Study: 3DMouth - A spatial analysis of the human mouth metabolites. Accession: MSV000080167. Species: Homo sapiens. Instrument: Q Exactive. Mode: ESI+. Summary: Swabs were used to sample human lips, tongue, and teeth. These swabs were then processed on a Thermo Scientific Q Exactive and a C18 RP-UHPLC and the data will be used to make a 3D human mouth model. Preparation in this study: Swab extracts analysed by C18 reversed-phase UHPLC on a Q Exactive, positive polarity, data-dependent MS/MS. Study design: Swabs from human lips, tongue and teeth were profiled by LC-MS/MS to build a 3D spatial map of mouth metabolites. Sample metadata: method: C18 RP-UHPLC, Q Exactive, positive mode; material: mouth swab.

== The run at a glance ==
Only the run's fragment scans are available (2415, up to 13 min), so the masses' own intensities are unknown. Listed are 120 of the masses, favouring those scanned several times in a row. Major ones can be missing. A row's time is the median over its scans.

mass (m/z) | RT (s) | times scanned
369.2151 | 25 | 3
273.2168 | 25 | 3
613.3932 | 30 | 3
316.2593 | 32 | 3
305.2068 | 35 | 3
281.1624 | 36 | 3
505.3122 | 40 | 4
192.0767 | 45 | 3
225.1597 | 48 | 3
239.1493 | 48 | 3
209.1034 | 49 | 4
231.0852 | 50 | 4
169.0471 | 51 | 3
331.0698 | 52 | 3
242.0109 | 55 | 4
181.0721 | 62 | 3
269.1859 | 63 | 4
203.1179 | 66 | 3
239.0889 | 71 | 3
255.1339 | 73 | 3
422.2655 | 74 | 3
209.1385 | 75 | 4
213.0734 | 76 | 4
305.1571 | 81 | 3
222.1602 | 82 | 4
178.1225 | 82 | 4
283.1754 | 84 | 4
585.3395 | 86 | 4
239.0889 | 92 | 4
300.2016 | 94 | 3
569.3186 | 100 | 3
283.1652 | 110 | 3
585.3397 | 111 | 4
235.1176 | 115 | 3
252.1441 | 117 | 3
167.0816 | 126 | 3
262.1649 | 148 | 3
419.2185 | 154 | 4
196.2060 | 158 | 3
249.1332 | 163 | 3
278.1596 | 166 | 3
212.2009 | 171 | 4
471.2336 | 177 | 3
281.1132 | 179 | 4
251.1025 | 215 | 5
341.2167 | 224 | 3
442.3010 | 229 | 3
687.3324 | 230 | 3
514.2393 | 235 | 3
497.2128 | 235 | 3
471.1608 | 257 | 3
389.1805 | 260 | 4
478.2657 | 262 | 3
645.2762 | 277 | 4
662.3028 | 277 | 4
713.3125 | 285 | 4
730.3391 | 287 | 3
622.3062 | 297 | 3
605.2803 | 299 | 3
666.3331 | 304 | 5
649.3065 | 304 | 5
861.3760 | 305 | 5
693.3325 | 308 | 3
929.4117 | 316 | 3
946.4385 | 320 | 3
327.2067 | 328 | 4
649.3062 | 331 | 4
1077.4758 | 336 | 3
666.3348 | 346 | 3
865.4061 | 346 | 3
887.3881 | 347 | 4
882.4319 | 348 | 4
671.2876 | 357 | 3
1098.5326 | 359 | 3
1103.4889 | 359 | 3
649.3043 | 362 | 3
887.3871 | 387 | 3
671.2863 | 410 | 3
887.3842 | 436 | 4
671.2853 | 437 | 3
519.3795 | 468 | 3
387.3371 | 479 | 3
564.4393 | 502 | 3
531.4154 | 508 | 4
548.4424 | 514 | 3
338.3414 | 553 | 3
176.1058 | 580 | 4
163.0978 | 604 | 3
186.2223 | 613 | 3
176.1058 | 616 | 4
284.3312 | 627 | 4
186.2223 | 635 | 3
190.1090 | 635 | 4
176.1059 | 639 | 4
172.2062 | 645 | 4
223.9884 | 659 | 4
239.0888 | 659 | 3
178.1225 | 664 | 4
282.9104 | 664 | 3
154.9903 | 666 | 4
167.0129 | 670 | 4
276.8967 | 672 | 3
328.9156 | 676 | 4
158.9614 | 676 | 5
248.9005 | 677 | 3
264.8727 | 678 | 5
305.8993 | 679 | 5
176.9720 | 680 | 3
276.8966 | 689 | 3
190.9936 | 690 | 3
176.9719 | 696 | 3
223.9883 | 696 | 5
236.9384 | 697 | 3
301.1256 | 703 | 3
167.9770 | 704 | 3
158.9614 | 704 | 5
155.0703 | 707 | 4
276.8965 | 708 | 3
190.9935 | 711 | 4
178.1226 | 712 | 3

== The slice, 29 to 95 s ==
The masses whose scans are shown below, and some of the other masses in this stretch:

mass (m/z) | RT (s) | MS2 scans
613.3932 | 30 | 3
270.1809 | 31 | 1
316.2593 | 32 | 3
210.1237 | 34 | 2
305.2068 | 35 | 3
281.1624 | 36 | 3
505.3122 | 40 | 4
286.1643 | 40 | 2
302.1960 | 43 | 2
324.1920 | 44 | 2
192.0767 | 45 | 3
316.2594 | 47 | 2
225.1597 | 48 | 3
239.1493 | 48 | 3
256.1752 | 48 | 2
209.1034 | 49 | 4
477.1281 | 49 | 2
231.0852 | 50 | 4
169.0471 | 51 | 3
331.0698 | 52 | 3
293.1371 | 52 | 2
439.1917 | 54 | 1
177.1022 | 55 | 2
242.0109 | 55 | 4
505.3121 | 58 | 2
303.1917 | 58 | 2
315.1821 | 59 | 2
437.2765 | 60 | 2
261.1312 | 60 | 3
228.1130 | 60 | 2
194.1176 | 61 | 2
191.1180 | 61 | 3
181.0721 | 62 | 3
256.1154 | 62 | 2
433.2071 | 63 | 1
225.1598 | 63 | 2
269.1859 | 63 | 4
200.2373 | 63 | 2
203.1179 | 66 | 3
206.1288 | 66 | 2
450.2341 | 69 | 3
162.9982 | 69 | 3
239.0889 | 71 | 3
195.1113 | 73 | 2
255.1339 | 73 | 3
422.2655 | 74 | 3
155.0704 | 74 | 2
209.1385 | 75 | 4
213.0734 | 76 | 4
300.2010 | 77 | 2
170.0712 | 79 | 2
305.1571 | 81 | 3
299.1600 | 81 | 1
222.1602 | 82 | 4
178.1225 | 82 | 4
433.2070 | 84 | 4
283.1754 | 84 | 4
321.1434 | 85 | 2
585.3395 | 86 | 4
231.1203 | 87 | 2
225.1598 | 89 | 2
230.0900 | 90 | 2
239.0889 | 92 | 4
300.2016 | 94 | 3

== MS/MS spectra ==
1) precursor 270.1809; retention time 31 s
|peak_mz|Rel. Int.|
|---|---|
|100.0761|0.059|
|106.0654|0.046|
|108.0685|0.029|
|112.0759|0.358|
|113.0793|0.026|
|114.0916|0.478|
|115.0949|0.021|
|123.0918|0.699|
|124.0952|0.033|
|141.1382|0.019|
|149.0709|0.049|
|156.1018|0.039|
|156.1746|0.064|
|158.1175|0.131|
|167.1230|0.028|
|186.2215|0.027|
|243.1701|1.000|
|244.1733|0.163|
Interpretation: Tentative composition C13H24N3O3+. Estimated probability 0.51.
Annotated peaks: 243.1701 = C12H23N2O3+ loss of HCN | 158.1175 = C8H16NO2+ | 156.1746 = C10H22N+ | 123.0918 = C7H11N2+ | 114.0916 = C6H12NO+ | 112.0759 = C6H10NO+ | 106.0654 = C7H8N+ | 100.0761 = C5H10NO+

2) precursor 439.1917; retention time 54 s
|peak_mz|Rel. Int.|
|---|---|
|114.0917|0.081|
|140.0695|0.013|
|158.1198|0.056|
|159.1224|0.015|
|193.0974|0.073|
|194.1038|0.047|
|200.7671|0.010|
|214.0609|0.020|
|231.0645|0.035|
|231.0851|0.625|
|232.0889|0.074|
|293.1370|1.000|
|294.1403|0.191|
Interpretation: Tentative composition C20H32NaO9+. Another ion of the same compound would help confirm this. Estimated probability 0.76.
Annotated peaks: 293.1370 = C14H22NaO5+

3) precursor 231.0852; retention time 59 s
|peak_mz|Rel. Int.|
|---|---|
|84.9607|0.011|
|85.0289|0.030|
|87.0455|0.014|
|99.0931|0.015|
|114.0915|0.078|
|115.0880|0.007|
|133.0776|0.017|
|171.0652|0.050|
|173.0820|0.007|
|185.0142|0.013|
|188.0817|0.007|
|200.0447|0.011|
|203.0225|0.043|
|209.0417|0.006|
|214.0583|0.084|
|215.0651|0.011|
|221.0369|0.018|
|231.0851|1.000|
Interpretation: Ion C9H12N4NaO2+, likely [M+Na]+ of C9H12N4O2; structure open. This scan alone may not settle the call. Estimated probability 0.82.
Annotated peaks: 231.0851 = C9H12N4NaO2+ precursor | 214.0583 = C9H9N3NaO2+ loss of NH3 | 200.0447 = C8H7N3NaO2+ loss of CH5N | 188.0817 = C8H11N3NaO+ loss of HNCO | 171.0652 = C7H8N4Na+ loss of C2H4O2 | 133.0776 = C8H9N2+ loss of CH3N2NaO2 | 115.0880 = C5H11N2O+ | 114.0915 = C6H12NO+ | 99.0931 = C5H11N2+ | 87.0455 = C4H7O2+ | 85.0289 = C4H5O2+

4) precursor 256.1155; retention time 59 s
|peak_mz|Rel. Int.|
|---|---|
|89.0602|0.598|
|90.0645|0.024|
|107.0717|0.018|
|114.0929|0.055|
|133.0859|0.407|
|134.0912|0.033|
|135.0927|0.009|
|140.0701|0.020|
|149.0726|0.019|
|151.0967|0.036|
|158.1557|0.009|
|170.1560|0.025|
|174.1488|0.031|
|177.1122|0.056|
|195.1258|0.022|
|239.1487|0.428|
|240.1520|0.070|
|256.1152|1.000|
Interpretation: Ion C10H19NNaO5+, likely [M+Na]+ of C10H19NO5; structure open. This scan alone may not settle the call. Estimated probability 0.84.
Annotated peaks: 256.1152 = C10H19NNaO5+ precursor | 177.1122 = C8H17O4+ loss of C2H2NNaO | 151.0967 = C6H15O4+ | 133.0859 = C6H13O3+ | 114.0929 = C6H12NO+ | 89.0602 = C4H9O2+

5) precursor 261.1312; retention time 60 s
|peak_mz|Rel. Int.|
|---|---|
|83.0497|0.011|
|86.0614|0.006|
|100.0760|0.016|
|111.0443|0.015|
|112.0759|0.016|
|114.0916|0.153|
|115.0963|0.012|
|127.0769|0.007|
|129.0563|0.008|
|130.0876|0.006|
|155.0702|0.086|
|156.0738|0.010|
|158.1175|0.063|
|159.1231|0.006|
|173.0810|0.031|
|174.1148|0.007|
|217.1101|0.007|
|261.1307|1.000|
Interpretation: Composition C10H22NaO6+; not identified further. Another ion of the same compound would help confirm this.

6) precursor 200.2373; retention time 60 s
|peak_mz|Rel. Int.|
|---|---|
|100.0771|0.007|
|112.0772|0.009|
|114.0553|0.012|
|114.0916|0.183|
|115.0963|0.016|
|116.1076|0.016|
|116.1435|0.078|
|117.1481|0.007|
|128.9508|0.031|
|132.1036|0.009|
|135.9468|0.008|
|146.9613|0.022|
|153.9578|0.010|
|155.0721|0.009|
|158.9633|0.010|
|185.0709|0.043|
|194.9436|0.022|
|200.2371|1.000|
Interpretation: Tentative composition C13H30N+.

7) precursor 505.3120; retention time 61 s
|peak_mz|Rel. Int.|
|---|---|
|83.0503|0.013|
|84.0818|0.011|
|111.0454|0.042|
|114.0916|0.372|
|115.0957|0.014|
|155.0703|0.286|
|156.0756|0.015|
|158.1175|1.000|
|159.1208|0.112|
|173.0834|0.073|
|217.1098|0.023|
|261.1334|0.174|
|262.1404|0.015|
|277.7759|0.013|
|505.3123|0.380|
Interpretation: Tentative composition C24H45N2O9+. Estimated probability 0.50.
Annotated peaks: 505.3123 = C24H45N2O9+ precursor | 261.1334 = C12H21O6+ | 158.1175 = C8H16NO2+ | 114.0916 = C6H12NO+ | 111.0454 = C6H7O2+

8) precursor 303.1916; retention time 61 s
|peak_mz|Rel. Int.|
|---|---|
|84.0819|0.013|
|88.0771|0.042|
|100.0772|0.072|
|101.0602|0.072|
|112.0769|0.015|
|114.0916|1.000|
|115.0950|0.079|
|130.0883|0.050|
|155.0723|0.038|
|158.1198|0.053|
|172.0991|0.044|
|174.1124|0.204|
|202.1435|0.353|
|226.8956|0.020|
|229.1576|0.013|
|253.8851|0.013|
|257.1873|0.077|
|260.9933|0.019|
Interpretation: Formula candidates: C14H27N2O5+, score 0.76. The first would be C14H26N2O5 as [M+H]+. Under C14H27N2O5+: assigned ions: 257.1873 C13H25N2O3+, 202.1435 C10H20NO3+, 174.1124 C8H16NO3+, 172.0991 C8H14NO3+, 158.1198 C8H16NO2+, 130.0883 C6H12NO2+, 114.0916 C6H12NO+, 101.0602 C5H9O2+, 100.0772 C5H10NO+, 88.0771 C4H10NO+. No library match.

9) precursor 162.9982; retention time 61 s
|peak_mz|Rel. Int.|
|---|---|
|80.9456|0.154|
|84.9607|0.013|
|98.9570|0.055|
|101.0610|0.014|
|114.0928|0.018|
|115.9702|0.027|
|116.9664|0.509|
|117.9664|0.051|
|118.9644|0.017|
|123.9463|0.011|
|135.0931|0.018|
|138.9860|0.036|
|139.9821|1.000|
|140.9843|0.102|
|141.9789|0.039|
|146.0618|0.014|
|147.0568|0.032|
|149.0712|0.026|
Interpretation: Likely inorganic or metal-containing ion. Estimated probability 0.80.

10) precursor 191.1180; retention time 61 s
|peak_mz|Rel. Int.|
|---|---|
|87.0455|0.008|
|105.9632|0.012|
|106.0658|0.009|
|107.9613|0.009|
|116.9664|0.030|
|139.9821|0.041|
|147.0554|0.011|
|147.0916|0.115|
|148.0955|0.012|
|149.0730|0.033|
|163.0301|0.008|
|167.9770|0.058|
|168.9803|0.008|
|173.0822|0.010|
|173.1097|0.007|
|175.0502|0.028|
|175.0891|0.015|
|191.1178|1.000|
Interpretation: Tentative composition C11H15N2O+. This scan alone may not settle the call.

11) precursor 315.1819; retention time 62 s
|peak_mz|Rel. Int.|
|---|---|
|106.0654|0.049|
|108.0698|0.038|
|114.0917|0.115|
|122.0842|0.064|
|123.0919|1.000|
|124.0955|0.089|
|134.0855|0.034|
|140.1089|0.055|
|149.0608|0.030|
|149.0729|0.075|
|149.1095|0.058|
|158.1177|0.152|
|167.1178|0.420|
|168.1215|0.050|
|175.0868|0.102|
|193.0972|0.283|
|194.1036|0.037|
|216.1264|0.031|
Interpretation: Formula candidates: C17H23N4O2+, score 0.37. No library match.

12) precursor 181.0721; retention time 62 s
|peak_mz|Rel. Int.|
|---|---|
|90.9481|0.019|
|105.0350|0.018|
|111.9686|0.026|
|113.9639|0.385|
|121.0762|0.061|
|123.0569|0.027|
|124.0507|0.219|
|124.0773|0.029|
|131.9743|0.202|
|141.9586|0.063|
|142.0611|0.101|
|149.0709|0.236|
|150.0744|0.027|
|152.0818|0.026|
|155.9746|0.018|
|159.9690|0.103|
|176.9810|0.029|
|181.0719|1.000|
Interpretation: Composition C7H9N4O2+; not identified further.

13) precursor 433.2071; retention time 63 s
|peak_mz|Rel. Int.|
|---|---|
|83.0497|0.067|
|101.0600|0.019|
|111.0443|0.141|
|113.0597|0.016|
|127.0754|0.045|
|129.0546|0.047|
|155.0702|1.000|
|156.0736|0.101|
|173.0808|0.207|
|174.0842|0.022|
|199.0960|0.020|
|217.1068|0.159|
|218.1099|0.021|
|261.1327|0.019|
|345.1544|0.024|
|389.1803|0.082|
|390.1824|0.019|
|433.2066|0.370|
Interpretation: [M+H]+ of C20H32O10; best candidate, uncertain: 1,4,7,14,17,20-hexaoxacyclohexacosane-8,13,21,26-tetrone, O=C1CCCCC(=O)OCCOCCOC(=O)CCCCC(=O)OCCOCCO1. Estimated probability 0.67. Class: Carboxylic acids and derivatives.
Annotated peaks: 433.2066 = C20H33O10+ precursor | 389.1803 = C18H29O9+ loss of C2H4O | 217.1068 = C10H17O5+ | 129.0546 = C6H9O3+ | 127.0754 = C7H11O2+ | 111.0443 = C6H7O2+ | 83.0497 = C5H7O+
Possible structures for C20H32O10 [M+H]+ (probability): 1,4,7,14,17,20-hexaoxacyclohexacosane-8,13,21,26-tetrone, O=C1CCCCC(=O)OCCOCCOC(=O)CCCCC(=O)OCCOCCO1 0.67 | other 0.33

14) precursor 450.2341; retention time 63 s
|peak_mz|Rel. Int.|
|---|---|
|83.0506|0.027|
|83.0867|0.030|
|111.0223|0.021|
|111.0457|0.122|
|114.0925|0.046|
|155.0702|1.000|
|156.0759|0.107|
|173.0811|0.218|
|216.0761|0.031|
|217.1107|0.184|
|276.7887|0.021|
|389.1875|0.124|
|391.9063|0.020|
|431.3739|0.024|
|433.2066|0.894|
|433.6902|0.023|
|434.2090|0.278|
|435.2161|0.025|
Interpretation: [M+NH4]+ of C20H32O10, probably 1,4,7,14,17,20-hexaoxacyclohexacosane-8,13,21,26-tetrone, O=C1CCCCC(=O)OCCOCCOC(=O)CCCCC(=O)OCCOCCO1. Estimated probability 0.73. Class: Carboxylic acids and derivatives.
Annotated peaks: 433.2066 = C20H33O10+ loss of NH3 | 111.0457 = C6H7O2+
Possible structures for C20H32O10 [M+NH4]+ (probability): 1,4,7,14,17,20-hexaoxacyclohexacosane-8,13,21,26-tetrone, O=C1CCCCC(=O)OCCOCCOC(=O)CCCCC(=O)OCCOCCO1 0.73 | other 0.27

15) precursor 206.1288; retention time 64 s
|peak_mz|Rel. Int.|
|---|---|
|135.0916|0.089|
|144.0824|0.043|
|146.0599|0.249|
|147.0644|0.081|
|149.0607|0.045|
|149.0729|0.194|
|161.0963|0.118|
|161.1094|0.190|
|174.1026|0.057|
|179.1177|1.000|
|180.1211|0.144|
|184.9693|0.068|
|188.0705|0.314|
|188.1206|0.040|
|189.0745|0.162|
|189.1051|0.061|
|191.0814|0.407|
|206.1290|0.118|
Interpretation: Tentative composition C11H16N3O+. Estimated probability 0.77.
Annotated peaks: 206.1290 = C11H16N3O+ precursor | 179.1177 = C10H15N2O+ loss of HCN | 174.1026 = C10H12N3+ loss of CH4O | 161.1094 = C10H13N2+ loss of CH3NO | 149.0729 = C8H9N2O+ loss of C3H7N | 146.0599 = C9H8NO+ loss of C2H8N2 | 144.0824 = C10H10N+ loss of CH6N2O | 135.0916 = C8H11N2+ loss of C3H5NO

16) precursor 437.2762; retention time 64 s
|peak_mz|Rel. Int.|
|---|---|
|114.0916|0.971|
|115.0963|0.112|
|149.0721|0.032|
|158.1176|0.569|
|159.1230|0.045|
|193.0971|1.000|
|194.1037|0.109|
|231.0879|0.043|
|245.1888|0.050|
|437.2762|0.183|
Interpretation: Tentative composition C22H37N4O5+. Estimated probability 0.61.
Annotated peaks: 437.2762 = C22H37N4O5+ precursor | 231.0879 = C11H11N4O2+ | 194.1037 = C7H16NO5+ | 193.0971 = C10H13N2O2+ | 158.1176 = C8H16NO2+ | 114.0916 = C6H12NO+

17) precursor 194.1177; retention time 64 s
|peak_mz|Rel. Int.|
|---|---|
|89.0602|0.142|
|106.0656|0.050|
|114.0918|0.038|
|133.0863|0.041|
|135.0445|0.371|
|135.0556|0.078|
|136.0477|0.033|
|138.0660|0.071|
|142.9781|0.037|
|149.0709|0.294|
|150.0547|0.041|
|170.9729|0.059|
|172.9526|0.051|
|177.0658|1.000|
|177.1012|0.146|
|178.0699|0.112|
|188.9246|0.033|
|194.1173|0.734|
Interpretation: Composition C11H16NO2+; not identified further. Some main peaks are unassigned, so the spectrum may be mixed.

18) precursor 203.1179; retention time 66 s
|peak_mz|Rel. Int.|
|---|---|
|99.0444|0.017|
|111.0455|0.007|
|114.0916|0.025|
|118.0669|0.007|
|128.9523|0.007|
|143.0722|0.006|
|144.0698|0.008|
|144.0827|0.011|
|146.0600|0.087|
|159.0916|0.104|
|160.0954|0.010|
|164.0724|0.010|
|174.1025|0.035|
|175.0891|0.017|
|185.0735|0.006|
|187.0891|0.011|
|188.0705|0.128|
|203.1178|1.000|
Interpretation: Composition C12H15N2O+; not identified further. This scan alone may not settle the call. Estimated probability 0.97.
Annotated peaks: 203.1178 = C12H15N2O+ precursor | 187.0891 = C11H11N2O+ loss of CH4 | 175.0891 = C10H11N2O+ loss of C2H4 | 159.0916 = C10H11N2+ loss of C2H4O | 146.0600 = C9H8NO+ loss of C3H7N | 144.0827 = C10H10N+ loss of C2H5NO | 118.0669 = C8H8N+ loss of C4H7NO | 114.0916 = C6H12NO+ loss of C6H3N

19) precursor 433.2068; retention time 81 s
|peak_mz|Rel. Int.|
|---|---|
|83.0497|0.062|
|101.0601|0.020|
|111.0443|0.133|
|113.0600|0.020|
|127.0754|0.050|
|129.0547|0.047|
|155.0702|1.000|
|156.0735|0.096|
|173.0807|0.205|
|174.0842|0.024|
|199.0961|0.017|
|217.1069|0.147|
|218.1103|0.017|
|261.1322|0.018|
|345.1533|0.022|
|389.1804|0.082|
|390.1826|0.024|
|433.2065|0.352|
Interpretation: [M+H]+ of C20H32O10; best candidate, uncertain: 1,4,7,14,17,20-hexaoxacyclohexacosane-8,13,21,26-tetrone, O=C1CCCCC(=O)OCCOCCOC(=O)CCCCC(=O)OCCOCCO1. Estimated probability 0.67. Class: Carboxylic acids and derivatives.
Annotated peaks: 433.2065 = C20H33O10+ precursor | 389.1804 = C18H29O9+ loss of C2H4O | 217.1069 = C10H17O5+ | 129.0547 = C6H9O3+ | 127.0754 = C7H11O2+ | 111.0443 = C6H7O2+ | 83.0497 = C5H7O+
Possible structures for C20H32O10 [M+H]+ (probability): 1,4,7,14,17,20-hexaoxacyclohexacosane-8,13,21,26-tetrone, O=C1CCCCC(=O)OCCOCCOC(=O)CCCCC(=O)OCCOCCO1 0.67 | other 0.33

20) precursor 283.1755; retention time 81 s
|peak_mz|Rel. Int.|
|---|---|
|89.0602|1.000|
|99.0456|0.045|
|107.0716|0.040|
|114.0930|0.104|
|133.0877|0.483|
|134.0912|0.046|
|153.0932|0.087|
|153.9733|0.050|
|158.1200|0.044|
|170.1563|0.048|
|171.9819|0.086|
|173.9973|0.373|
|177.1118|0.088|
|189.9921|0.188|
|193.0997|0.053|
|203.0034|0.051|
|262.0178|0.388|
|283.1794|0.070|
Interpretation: Tentatively Hexaethylene glycol, OCCOCCOCCOCCOCCOCCO or a related isomer (C12H26O7, [M+H]+). Estimated probability 0.60.
Annotated peaks: 177.1118 = C8H17O4+ | 153.0932 = C9H13O2+ | 133.0877 = C6H13O3+ | 107.0716 = C4H11O3+ | 99.0456 = C5H7O2+ | 89.0602 = C4H9O2+
Possible structures for C12H26O7 [M+H]+ (probability): Hexaethylene glycol, OCCOCCOCCOCCOCCOCCO 0.41 | other 0.59

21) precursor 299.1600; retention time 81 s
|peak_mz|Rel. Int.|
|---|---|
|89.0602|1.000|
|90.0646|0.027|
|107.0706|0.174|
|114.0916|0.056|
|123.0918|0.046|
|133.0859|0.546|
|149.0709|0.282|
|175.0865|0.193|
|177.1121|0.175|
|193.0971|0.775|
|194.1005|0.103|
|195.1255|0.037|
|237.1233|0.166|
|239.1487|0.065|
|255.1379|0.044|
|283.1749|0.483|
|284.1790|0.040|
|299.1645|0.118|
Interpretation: Tentative composition C14H23N2O5+. This scan alone may not settle the call. Estimated probability 0.79.
Annotated peaks: 299.1645 = C14H23N2O5+ precursor | 237.1233 = C12H17N2O3+ loss of C2H6O2 | 193.0971 = C10H13N2O2+ | 177.1121 = C8H17O4+ | 149.0709 = C8H9N2O+ | 133.0859 = C6H13O3+ | 123.0918 = C7H11N2+ | 114.0916 = C6H12NO+ | 107.0706 = C4H11O3+ | 89.0602 = C4H9O2+

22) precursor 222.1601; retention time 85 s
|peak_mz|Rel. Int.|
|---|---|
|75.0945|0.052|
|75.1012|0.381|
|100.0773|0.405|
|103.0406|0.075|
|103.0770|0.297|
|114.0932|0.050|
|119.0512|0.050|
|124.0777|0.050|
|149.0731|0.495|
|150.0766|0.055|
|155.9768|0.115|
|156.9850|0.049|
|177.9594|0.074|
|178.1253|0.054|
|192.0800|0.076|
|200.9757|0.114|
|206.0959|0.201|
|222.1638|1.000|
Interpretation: Low-mass fragments fit 124.0777 C7H10NO+. No formula scored well. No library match.

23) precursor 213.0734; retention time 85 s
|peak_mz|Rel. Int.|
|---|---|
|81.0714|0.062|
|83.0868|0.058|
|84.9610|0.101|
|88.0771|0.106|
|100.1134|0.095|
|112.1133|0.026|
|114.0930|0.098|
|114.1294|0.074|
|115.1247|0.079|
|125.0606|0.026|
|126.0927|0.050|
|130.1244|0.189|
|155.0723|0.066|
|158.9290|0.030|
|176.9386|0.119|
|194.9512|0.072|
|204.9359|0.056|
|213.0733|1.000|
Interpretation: Tentative composition C8H14NaO5+. This scan alone may not settle the call.

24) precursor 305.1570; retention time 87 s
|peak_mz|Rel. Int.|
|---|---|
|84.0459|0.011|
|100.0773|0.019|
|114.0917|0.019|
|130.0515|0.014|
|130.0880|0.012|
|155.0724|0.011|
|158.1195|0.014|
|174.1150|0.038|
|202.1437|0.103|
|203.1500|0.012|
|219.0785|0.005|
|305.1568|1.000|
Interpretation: Appears at about the same time as scan 20, and the two masses fit one molecule, C12H26O7, as [M+H]+ there and [M+Na]+ here. The ion is then C12H26NaO7+.

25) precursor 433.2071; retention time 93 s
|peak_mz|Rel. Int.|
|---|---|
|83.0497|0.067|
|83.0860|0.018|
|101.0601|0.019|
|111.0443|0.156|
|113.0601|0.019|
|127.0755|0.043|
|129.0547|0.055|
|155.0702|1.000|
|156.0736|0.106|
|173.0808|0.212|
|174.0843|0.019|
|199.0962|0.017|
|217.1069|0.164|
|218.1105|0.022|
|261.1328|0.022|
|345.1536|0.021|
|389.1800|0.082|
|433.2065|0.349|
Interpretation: [M+H]+ of C20H32O10; best candidate, uncertain: 1,4,7,14,17,20-hexaoxacyclohexacosane-8,13,21,26-tetrone, O=C1CCCCC(=O)OCCOCCOC(=O)CCCCC(=O)OCCOCCO1. Estimated probability 0.67. Class: Carboxylic acids and derivatives.
Annotated peaks: 433.2065 = C20H33O10+ precursor | 389.1800 = C18H29O9+ loss of C2H4O | 217.1069 = C10H17O5+ | 129.0547 = C6H9O3+ | 127.0755 = C7H11O2+ | 111.0443 = C6H7O2+ | 83.0497 = C5H7O+
Possible structures for C20H32O10 [M+H]+ (probability): 1,4,7,14,17,20-hexaoxacyclohexacosane-8,13,21,26-tetrone, O=C1CCCCC(=O)OCCOCCOC(=O)CCCCC(=O)OCCOCCO1 0.67 | other 0.33

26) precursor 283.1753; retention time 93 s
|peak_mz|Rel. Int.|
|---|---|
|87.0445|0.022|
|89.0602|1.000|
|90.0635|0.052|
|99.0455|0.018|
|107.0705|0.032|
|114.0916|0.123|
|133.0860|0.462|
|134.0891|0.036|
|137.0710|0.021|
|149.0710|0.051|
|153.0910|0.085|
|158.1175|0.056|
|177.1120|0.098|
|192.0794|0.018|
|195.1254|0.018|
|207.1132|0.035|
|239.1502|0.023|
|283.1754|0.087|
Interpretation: [M+H]+ of C12H26O7, probably Hexaethylene glycol, OCCOCCOCCOCCOCCOCCO. Estimated probability 0.81. Class: Organooxygen compounds.
Annotated peaks: 283.1754 = C12H27O7+ precursor | 177.1120 = C8H17O4+ (*CCOCCOCCOCCO) | 153.0910 = C9H13O2+ | 133.0860 = C6H13O3+ (*CCOCCOCCO) | 89.0602 = C4H9O2+ (*CCOCCO)
Possible structures for C12H26O7 [M+H]+ (probability): Hexaethylene glycol, OCCOCCOCCOCCOCCOCCO 0.81 | other 0.19

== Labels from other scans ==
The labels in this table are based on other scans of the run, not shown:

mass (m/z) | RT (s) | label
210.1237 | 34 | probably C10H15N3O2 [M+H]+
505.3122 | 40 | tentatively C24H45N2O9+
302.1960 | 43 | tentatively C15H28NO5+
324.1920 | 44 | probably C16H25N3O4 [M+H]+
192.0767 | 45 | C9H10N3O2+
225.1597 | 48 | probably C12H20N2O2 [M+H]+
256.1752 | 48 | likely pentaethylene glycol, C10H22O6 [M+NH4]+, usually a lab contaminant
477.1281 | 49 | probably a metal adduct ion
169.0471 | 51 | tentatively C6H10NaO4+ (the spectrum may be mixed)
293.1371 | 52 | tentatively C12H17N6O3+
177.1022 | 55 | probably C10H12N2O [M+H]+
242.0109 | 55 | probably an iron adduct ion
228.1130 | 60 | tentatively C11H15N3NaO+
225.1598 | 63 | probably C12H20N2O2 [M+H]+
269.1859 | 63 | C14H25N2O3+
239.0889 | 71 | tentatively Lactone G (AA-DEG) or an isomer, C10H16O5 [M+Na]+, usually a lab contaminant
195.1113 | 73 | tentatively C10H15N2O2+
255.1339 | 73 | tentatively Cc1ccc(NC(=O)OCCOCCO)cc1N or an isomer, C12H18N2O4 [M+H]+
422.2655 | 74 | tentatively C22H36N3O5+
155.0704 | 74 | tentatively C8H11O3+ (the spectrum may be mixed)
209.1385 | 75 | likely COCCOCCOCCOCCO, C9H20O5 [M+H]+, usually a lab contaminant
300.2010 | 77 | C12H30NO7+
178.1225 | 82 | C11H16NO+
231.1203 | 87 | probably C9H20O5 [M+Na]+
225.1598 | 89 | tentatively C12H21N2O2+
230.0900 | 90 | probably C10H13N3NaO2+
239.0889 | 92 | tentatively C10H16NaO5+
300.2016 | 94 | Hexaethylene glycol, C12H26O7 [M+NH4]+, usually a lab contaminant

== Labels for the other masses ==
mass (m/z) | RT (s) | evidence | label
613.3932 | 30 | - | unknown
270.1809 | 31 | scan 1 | tentatively C13H24N3O3+
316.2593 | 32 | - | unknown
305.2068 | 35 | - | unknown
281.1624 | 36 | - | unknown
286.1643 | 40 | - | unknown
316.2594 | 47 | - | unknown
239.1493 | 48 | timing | probably [M+H]+ of the molecule that gives 256.1752 (likely pentaethylene glycol), usually a lab contaminant
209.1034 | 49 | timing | probably [M+H]+ of the molecule that gives 231.0852 (C9H12N4O2)
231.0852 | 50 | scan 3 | probably C9H12N4O2 [M+Na]+
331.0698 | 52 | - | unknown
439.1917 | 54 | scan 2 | tentatively C20H32NaO9+
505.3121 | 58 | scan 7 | tentatively C24H45N2O9+
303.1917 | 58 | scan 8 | unknown
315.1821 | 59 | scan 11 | unknown
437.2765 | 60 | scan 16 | tentatively C22H37N4O5+
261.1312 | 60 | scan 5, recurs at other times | probably C10H22NaO6+ (perhaps background, or a peak's tail)
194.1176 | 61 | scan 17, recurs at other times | probably C11H16NO2+ (the spectrum may be mixed) (perhaps background, or a peak's tail)
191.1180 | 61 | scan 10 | tentatively C11H15N2O+
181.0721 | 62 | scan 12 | probably C7H9N4O2+
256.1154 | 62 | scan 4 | probably C10H19NO5 [M+Na]+
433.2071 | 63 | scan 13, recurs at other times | tentatively 1,4,7,14,17,20-hexaoxacyclohexacosane-8,13,21,26-tetrone, C20H32O10 [M+H]+, usually a lab contaminant (perhaps background, or a peak's tail)
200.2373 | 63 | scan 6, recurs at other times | tentatively C13H30N+ (perhaps background, or a peak's tail)
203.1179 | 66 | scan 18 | probably C12H15N2O+
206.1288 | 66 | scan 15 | tentatively C11H16N3O+
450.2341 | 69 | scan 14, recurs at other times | likely 1,4,7,14,17,20-hexaoxacyclohexacosane-8,13,21,26-tetrone, C20H32O10 [M+NH4]+, usually a lab contaminant (perhaps background, or a peak's tail)
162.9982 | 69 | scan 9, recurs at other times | probably an inorganic or metal-containing ion (perhaps background, or a peak's tail)
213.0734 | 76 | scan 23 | tentatively C8H14NaO5+
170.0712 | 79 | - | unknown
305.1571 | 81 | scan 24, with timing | probably [M+Na]+ of the molecule that gives 283.1754 (likely Hexaethylene glycol), usually a lab contaminant
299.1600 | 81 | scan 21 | tentatively C14H23N2O5+
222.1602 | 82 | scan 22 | unknown
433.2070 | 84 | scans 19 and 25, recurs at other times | tentatively 1,4,7,14,17,20-hexaoxacyclohexacosane-8,13,21,26-tetrone, C20H32O10 [M+H]+, usually a lab contaminant (perhaps background, or a peak's tail)
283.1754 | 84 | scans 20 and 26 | likely Hexaethylene glycol, C12H26O7 [M+H]+, usually a lab contaminant
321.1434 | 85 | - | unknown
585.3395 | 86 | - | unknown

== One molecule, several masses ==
- At 48 s, 2 masses probably come from one molecule, likely pentaethylene glycol (C10H22O6), usually a lab contaminant: 256.1752 [M+NH4]+ and 239.1493 [M+H]+.
- At 50 s, 2 masses probably come from one molecule, C9H12N4O2: 231.0852 [M+Na]+ and 209.1034 [M+H]+.
- At 84 s, 2 masses probably come from one molecule, likely Hexaethylene glycol (C12H26O7), usually a lab contaminant: 283.1754 [M+H]+ and 305.1571 [M+Na]+.